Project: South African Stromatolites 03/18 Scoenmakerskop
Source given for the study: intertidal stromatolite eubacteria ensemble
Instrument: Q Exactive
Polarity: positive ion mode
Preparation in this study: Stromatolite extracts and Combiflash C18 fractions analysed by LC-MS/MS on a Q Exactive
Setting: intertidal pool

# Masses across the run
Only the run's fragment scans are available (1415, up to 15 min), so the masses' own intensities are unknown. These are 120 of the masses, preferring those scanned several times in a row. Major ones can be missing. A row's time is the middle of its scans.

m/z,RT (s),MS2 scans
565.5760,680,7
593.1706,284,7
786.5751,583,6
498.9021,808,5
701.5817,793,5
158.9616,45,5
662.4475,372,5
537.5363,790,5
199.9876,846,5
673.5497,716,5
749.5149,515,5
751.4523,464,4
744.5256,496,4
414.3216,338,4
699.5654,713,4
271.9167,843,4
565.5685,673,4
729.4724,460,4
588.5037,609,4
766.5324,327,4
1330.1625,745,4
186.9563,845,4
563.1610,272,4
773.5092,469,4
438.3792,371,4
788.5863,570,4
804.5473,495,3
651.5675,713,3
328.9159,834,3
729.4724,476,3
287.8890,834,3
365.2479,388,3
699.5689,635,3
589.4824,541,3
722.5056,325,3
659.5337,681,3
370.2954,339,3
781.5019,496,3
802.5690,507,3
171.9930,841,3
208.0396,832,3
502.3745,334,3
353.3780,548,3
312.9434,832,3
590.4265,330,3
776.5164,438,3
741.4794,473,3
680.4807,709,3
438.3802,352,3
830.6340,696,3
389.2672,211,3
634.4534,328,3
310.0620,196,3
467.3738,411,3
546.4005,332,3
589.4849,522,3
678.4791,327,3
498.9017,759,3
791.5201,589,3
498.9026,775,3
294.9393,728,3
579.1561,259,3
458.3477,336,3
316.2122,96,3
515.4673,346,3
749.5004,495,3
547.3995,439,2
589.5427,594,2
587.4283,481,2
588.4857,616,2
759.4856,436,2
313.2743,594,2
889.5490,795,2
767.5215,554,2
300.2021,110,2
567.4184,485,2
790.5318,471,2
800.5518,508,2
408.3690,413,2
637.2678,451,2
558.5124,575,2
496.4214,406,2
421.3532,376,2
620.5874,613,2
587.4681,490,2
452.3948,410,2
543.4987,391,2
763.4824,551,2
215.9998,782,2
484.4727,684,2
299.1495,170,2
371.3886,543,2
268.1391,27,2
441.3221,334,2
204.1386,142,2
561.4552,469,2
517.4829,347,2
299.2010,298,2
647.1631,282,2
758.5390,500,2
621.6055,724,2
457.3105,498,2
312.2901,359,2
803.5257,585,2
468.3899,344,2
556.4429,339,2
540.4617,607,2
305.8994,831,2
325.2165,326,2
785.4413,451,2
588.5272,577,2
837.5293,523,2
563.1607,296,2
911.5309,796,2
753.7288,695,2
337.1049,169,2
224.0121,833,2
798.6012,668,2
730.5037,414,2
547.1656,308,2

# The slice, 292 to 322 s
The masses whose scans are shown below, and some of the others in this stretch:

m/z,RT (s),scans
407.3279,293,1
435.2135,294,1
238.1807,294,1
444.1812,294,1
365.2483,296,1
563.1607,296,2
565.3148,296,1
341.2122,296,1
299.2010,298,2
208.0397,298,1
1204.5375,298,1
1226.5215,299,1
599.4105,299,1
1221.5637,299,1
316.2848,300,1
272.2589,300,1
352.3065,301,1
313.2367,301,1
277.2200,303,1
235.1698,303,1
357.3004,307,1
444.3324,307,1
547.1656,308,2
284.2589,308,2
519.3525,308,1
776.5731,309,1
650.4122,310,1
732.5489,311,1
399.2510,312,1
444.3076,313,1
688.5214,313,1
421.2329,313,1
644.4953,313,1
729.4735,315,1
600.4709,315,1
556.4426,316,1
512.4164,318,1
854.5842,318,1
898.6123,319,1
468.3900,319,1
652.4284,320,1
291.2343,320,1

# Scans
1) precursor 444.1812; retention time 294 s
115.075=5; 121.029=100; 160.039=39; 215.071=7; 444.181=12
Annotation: Ranked ion formulas (unconfirmed): C27H26NO5+ 0.86. If right, neutral C27H25NO5, [M+H]+. Assuming C27H26NO5+: assigned ions: 215.071 C13H11O3+, 160.039 C9H6NO2+, 121.029 C7H5O2+, 115.075 C6H11O2+. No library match.

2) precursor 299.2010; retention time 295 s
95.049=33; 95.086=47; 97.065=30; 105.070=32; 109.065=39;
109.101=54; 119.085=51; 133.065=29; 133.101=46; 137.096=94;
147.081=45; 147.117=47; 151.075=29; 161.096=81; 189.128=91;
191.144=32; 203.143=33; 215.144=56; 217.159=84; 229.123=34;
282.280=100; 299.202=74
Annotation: Ion formula C20H27O2+; adduct and structure open.
Peak formulas, by exact mass: 95.049 C6H7O+ | 95.086 C7H11+ | 97.065 C6H9O+ | 105.070 C8H9+ | 109.065 C7H9O+ | 109.101 C8H13+ | 119.085 C9H11+ | 133.065 C9H9O+ | 133.101 C10H13+ | 137.096 C9H13O+ | 147.081 C10H11O+ | 147.117 C11H15+ | 151.075 C9H11O2+ | 161.096 C11H13O+ | 189.128 C13H17O+ | 191.144 C13H19O+ | 203.143 C14H19O+ (C6H8O lost) | 215.144 C15H19O+ (C5H8O lost) | 217.159 C15H21O+ (C5H6O lost) | 229.123 C15H17O2+ (C5H10 lost) | 299.202 C20H27O2+ precursor

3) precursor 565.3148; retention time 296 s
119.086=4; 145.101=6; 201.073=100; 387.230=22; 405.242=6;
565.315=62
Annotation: C32H46NaO7+; most likely C32H46O7 as [M+Na]+. No structure assigned.
Peak formulas, by exact mass: 119.086 C9H11+ | 145.101 C11H13+ | 201.073 C7H14NaO5+ | 387.230 C25H32NaO2+ | 565.315 C32H46NaO7+ precursor

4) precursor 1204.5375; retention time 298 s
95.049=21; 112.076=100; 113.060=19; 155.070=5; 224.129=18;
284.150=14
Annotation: Low-mass fragments fit 113.060 C6H9O2+, 112.076 C6H10NO+, 95.049 C6H7O+. No confident formula. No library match.

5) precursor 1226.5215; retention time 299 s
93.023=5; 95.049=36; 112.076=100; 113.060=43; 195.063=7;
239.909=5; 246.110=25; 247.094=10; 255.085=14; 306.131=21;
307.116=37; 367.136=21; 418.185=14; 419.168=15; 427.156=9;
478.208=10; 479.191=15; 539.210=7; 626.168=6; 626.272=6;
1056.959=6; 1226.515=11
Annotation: Low-mass fragments fit 113.060 C6H9O2+, 112.076 C6H10NO+, 95.049 C6H7O+. No confident formula. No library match.

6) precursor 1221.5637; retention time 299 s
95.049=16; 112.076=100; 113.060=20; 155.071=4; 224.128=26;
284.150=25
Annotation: Low-mass fragments fit 113.060 C6H9O2+, 112.076 C6H10NO+, 95.049 C6H7O+. No confident formula. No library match.

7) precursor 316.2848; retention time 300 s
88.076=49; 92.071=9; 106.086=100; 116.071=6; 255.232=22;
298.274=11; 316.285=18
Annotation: [M+H]+ of C18H37NO3; probably N,N-bis(2-hydroxyethyl)tetradecanamide, CCCCCCCCCCCCCC(=O)N(CCO)CCO or a near isomer.
Peak formulas, by exact mass: 88.076 C4H10NO+ | 92.071 C3H10NO2+ | 106.086 C4H12NO2+ | 116.071 C5H10NO2+ | 255.232 C16H31O2+ (C2H7NO lost) | 298.274 C18H36NO2+ (H2O lost) | 316.285 C18H38NO3+ precursor

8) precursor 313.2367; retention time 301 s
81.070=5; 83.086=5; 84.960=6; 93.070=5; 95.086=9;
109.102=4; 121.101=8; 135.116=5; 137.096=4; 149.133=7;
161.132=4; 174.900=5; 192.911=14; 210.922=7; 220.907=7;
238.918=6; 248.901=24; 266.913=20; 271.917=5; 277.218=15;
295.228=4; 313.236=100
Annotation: Low-mass fragments fit 149.133 C11H17+, 137.096 C9H13O+, 121.101 C9H13+, 109.102 C8H13+, 95.086 C7H11+, 93.070 C7H9+, 83.086 C6H11+, 81.070 C6H9+. No confident formula. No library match.

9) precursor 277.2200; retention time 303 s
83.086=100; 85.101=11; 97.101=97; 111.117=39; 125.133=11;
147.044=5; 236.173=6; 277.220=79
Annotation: Low-mass fragments fit 85.101 C6H13+. Ranked ion formulas (unconfirmed): C15H33O2S+ 0.37. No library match.

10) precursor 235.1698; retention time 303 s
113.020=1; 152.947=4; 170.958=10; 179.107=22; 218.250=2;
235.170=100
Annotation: C15H23O2+; most likely C15H22O2 as [M+H]+. No structure assigned.
Peak formulas, by exact mass: 179.107 C11H15O2+ (C4H8 lost) | 235.170 C15H23O2+ precursor

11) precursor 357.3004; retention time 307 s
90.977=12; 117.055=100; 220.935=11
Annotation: Tentative composition C21H41O4+.
Peak formulas, by exact mass: 117.055 C5H9O3+

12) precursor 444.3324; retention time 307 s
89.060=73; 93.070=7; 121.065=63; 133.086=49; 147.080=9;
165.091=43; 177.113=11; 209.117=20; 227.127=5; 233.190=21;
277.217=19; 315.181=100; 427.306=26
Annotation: Likely CC(C)(C)CC(C)(C)c1ccc(OCCOCCOCCOCCOCCO)cc1 (C24H42O6, [M+NH4]+). Class: Benzene and substituted derivatives.
Candidates for C24H42O6 [M+NH4]+, with the chance of each: CC(C)(C)CC(C)(C)c1ccc(OCCOCCOCCOCCOCCO)cc1 (0.77) | something else (0.23)
Peak formulas, by exact mass: 93.070 C7H9+ | 121.065 C8H9O+ | 147.080 C10H11O+ | 165.091 C10H13O2+ | 209.117 C12H17O3+ | 227.127 C12H19O4+ | 233.190 C16H25O+ (*CCOc1ccc(C(C)(C)CC(C)(C)C)cc1) | 315.181 C16H27O6+ (*c1ccc(OCCOCCOCCOCCOCCO)cc1) | 427.306 C24H43O6+ (NH3 lost)

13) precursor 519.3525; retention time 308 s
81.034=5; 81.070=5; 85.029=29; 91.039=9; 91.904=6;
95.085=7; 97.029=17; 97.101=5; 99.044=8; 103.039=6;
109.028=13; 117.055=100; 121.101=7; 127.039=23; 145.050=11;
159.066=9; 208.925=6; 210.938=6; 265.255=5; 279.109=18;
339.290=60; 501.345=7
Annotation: Losses from the precursor: C6H12O6 to 339.290. Ranked ion formulas (unconfirmed): C27H51O9+ 0.88. If right, neutral C27H50O9, [M+H]+. Assuming C27H51O9+: assigned product ions: 339.290 C21H39O3+, 279.109 C11H19O8+, 159.066 C7H11O4+, 145.050 C6H9O4+, 127.039 C6H7O3+, 121.101 C9H13+, 117.055 C5H9O3+, 109.028 C6H5O2+, 103.039 C4H7O3+, 99.044 C5H7O2+, 97.101 C7H13+, 97.029 C5H5O2+, 95.085 C7H11+, 91.039 C3H7O3+, 85.029 C4H5O2+, 81.070 C6H9+, 81.034 C5H5O+. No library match.

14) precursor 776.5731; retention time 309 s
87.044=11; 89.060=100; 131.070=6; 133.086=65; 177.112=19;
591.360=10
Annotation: Tentative composition C38H82NO14+. Class: Organooxygen compounds.
Candidates for C38H78O14 [M+NH4]+, with the chance of each: CCCCCCCCCCCCOCCOCCOCCOCCOCCOCCOCCOCCOCCOCCOCCOCCOCCO (0.42) | something else (0.58)
Peak formulas, by exact mass: 87.044 C4H7O2+ | 89.060 C4H9O2+ | 131.070 C6H11O3+ | 133.086 C6H13O3+ | 177.112 C8H17O4+ | 591.360 C26H55O14+

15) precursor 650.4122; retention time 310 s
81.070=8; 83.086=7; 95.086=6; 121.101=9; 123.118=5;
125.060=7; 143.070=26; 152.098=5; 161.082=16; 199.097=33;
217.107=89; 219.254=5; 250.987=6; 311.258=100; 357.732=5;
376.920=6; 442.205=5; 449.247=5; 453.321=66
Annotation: Ranked ion formulas (unconfirmed): C32H60NO12+ 0.75. If right, neutral C32H56O12, [M+NH4]+. Assuming C32H60NO12+: assigned product ions: 453.321 C26H45O6+, 311.258 C19H35O3+, 217.107 C10H17O5+, 199.097 C10H15O4+, 161.082 C7H13O4+, 143.070 C7H11O3+, 125.060 C7H9O2+, 123.118 C9H15+, 121.101 C9H13+, 95.086 C7H11+, 83.086 C6H11+, 81.070 C6H9+. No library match.

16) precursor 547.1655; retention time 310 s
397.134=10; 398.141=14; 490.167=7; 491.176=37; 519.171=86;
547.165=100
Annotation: Losses from the precursor: CO to 519.171. Ranked ion formulas (unconfirmed): C21H32NaO15+ 0.19. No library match.

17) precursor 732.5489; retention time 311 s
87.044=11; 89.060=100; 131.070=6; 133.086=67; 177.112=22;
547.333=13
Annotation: [M+NH4]+ of C36H74O13; a weak lead is CCCCCCCCCCCCOCCOCCOCCOCCOCCOCCOCCOCCOCCOCCOCCOCCO or something close to it.
Peak formulas, by exact mass: 87.044 C4H7O2+ | 89.060 C4H9O2+ | 131.070 C6H11O3+ | 133.086 C6H13O3+ | 177.112 C8H17O4+ | 547.333 C24H51O13+

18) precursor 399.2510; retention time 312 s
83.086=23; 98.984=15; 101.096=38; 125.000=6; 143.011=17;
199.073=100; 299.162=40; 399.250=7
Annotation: [M+H]+ of Tri(butoxyethyl)phosphate (C18H39O7P); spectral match. CCCCOCCOP(=O)(OCCOCCCC)OCCOCCCC.
Peak formulas, by exact mass: 83.086 C6H11+ | 98.984 H4O4P+ | 101.096 C6H13O+ (*CCOCCCC) | 125.000 C2H6O4P+ | 143.011 C2H8O5P+ | 199.073 C6H16O5P+ | 299.162 C12H28O6P+ (*OP(=O)(OCCOCCCC)OCCOCCCC) | 399.250 C18H40O7P+ precursor

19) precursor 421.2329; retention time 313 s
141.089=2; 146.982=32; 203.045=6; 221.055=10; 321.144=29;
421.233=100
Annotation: Comes out with scan 18, and the two masses fit one molecule, C18H39O7P, as [M+H]+ there and [M+Na]+ here. So this ion is probably C18H39NaO7P+.
Candidates for C18H39O7P [M+Na]+, with the chance of each: Tri(butoxyethyl)phosphate, CCCCOCCOP(=O)(OCCOCCCC)OCCOCCCC (0.14) | something else (0.86)
Peak formulas, by exact mass: 141.089 C6H14NaO2+ | 146.982 C2H5NaO4P+ | 203.045 C6H13NaO4P+ | 221.055 C6H15NaO5P+ | 321.144 C12H27NaO6P+ | 421.233 C18H39NaO7P+ precursor

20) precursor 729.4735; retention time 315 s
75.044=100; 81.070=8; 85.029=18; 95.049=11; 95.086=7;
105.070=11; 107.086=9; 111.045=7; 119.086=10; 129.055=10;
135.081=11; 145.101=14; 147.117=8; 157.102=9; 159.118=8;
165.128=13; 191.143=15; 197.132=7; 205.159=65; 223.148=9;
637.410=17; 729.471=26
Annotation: Tentative composition C46H65O7+. A better scan would help confirm this.
Peak formulas, by exact mass: 75.044 C3H7O2+ | 81.070 C6H9+ | 85.029 C4H5O2+ | 95.049 C6H7O+ | 95.086 C7H11+ | 105.070 C8H9+ | 107.086 C8H11+ | 111.045 C6H7O2+ | 119.086 C9H11+ | 129.055 C6H9O3+ | 135.081 C9H11O+ | 145.101 C11H13+ | 147.117 C11H15+ | 157.102 C12H13+ | 165.128 C11H17O+ | 191.143 C13H19O+ | 197.132 C15H17+ | 205.159 C14H21O+ | 223.148 C17H19+ | 637.410 C39H57O7+ (C7H8 lost) | 729.471 C46H65O7+ precursor

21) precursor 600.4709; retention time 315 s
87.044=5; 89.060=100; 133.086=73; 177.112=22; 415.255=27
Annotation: [M+NH4]+ of C30H62O10; probably Polidocanol, CCCCCCCCCCCCOCCOCCOCCOCCOCCOCCOCCOCCOCCO or a near isomer.
Peak formulas, by exact mass: 87.044 C4H7O2+ | 89.060 C4H9O2+ | 133.086 C6H13O3+ | 177.112 C8H17O4+ | 415.255 C18H39O10+

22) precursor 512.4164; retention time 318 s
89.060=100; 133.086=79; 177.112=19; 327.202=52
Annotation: C26H58NO8+; most likely C26H54O8 as [M+NH4]+. No structure assigned. Class: Organooxygen compounds.
Peak formulas, by exact mass: 89.060 C4H9O2+ | 133.086 C6H13O3+ | 177.112 C8H17O4+ | 327.202 C14H31O8+

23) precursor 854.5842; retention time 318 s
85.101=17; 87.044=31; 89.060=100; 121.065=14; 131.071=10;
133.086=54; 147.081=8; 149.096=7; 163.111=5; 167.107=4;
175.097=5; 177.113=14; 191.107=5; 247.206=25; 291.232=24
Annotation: [M+NH4]+ of C43H80O15; a weak lead is CCCCCCCCCc1ccc(OCCOCCOCCOCCOCCOCCOCCOCCOCCOCCOCCOCCOCCOCCO)cc1 or something close to it.
Candidates for C43H80O15 [M+NH4]+, with the chance of each: CCCCCCCCCc1ccc(OCCOCCOCCOCCOCCOCCOCCOCCOCCOCCOCCOCCOCCOCCO)cc1 (0.33) | CCC(C)CCC(CC)c1ccc(OCCOCCOCCOCCOCCOCCOCCOCCOCCOCCOCCOCCOCCOCCO)cc1 (0.06) | CCCCCCC(C)(C)c1ccc(OCCOCCOCCOCCOCCOCCOCCOCCOCCOCCOCCOCCOCCOCCO)cc1 (0.04) | something else (0.57)
Peak formulas, by exact mass: 85.101 C6H13+ | 87.044 C4H7O2+ | 89.060 C4H9O2+ | 121.065 C8H9O+ | 131.071 C6H11O3+ | 133.086 C6H13O3+ | 147.081 C10H11O+ | 149.096 C10H13O+ | 163.111 C11H15O+ | 167.107 C10H15O2+ | 175.097 C8H15O4+ | 177.113 C8H17O4+ | 191.107 C12H15O2+ | 247.206 C17H27O+ | 291.232 C19H31O2+

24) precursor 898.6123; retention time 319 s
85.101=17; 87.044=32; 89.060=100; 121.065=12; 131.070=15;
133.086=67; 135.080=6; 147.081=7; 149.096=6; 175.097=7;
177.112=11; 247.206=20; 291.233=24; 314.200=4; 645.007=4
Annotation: [M+NH4]+ of C45H84O16; a weak lead is CCCCCCCCCc1ccc(OCCOCCOCCOCCOCCOCCOCCOCCOCCOCCOCCOCCOCCOCCOCCO)cc1 or something close to it.
Candidates for C45H84O16 [M+NH4]+, with the chance of each: CCCCCCCCCc1ccc(OCCOCCOCCOCCOCCOCCOCCOCCOCCOCCOCCOCCOCCOCCOCCO)cc1 (0.39) | CCC(C)CCC(CC)c1ccc(OCCOCCOCCOCCOCCOCCOCCOCCOCCOCCOCCOCCOCCOCCOCCO)cc1 (0.04) | something else (0.57)
Peak formulas, by exact mass: 85.101 C6H13+ | 87.044 C4H7O2+ | 89.060 C4H9O2+ | 121.065 C8H9O+ | 131.070 C6H11O3+ | 133.086 C6H13O3+ | 135.080 C9H11O+ | 147.081 C10H11O+ | 149.096 C10H13O+ | 175.097 C8H15O4+ | 177.112 C8H17O4+ | 247.206 C17H27O+ | 291.233 C19H31O2+

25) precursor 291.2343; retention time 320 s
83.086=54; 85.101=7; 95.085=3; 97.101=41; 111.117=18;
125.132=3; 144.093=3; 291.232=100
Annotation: Low-mass fragments fit 85.101 C6H13+, 83.086 C6H11+. No confident formula. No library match.

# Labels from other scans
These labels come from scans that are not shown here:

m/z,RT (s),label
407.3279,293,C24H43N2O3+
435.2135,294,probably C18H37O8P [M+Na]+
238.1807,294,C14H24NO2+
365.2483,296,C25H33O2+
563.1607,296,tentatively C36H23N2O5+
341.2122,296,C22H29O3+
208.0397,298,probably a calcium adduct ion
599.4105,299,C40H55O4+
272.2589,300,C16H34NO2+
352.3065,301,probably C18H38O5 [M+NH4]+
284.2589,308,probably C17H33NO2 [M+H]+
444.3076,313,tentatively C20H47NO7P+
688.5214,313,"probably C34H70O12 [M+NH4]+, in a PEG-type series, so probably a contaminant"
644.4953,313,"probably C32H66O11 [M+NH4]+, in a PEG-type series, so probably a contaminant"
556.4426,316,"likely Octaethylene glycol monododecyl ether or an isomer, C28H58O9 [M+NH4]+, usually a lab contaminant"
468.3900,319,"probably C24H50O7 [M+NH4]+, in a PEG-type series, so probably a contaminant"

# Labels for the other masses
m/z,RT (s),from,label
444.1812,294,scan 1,no label
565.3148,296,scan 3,probably C32H46O7 [M+Na]+
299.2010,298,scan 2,C20H27O2+
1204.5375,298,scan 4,no label
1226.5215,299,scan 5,no label
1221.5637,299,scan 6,no label
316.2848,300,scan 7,"likely N,N-bis(2-hydroxyethyl)tetradecanamide or an isomer, C18H37NO3 [M+H]+, usually a lab contaminant"
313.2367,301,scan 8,no label
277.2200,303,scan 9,no label
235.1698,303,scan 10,probably C15H22O2 [M+H]+
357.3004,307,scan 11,tentatively C21H41O4+
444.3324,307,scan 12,"likely CC(C)(C)CC(C)(C)c1ccc(OCCOCCOCCOCCOCCO)cc1, C24H42O6 [M+NH4]+, usually a lab contaminant"
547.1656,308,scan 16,no label
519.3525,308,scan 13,no label
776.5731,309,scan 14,"tentatively C38H82NO14+, in a PEG-type series, so probably a contaminant"
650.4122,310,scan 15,no label
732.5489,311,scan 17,"tentatively CCCCCCCCCCCCOCCOCCOCCOCCOCCOCCOCCOCCOCCOCCOCCOCCO or an isomer, C36H74O13 [M+NH4]+, usually a lab contaminant"
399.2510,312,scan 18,"putatively Tri(butoxyethyl)phosphate, C18H39O7P [M+H]+, usually a lab contaminant"
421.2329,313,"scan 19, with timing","probably [M+Na]+ of the molecule that gives 399.2510 (putatively Tri(butoxyethyl)phosphate), usually a lab contaminant"
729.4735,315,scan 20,tentatively C46H65O7+
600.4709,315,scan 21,"likely Polidocanol or an isomer, C30H62O10 [M+NH4]+, usually a lab contaminant"
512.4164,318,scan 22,"probably C26H54O8 [M+NH4]+, in a PEG-type series, so probably a contaminant"
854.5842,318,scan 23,"tentatively CCCCCCCCCc1ccc(OCCOCCOCCOCCOCCOCCOCCOCCOCCOCCOCCOCCOCCOCCO)cc1 or an isomer, C43H80O15 [M+NH4]+, usually a lab contaminant"
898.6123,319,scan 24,"tentatively CCCCCCCCCc1ccc(OCCOCCOCCOCCOCCOCCOCCOCCOCCOCCOCCOCCOCCOCCOCCO)cc1 or an isomer, C45H84O16 [M+NH4]+, usually a lab contaminant"
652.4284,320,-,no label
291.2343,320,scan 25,no label

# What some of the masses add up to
- At 312 s, 2 masses probably come from one molecule, putatively Tri(butoxyethyl)phosphate (C18H39O7P), usually a lab contaminant: 399.2510 [M+H]+ and 421.2329 [M+Na]+.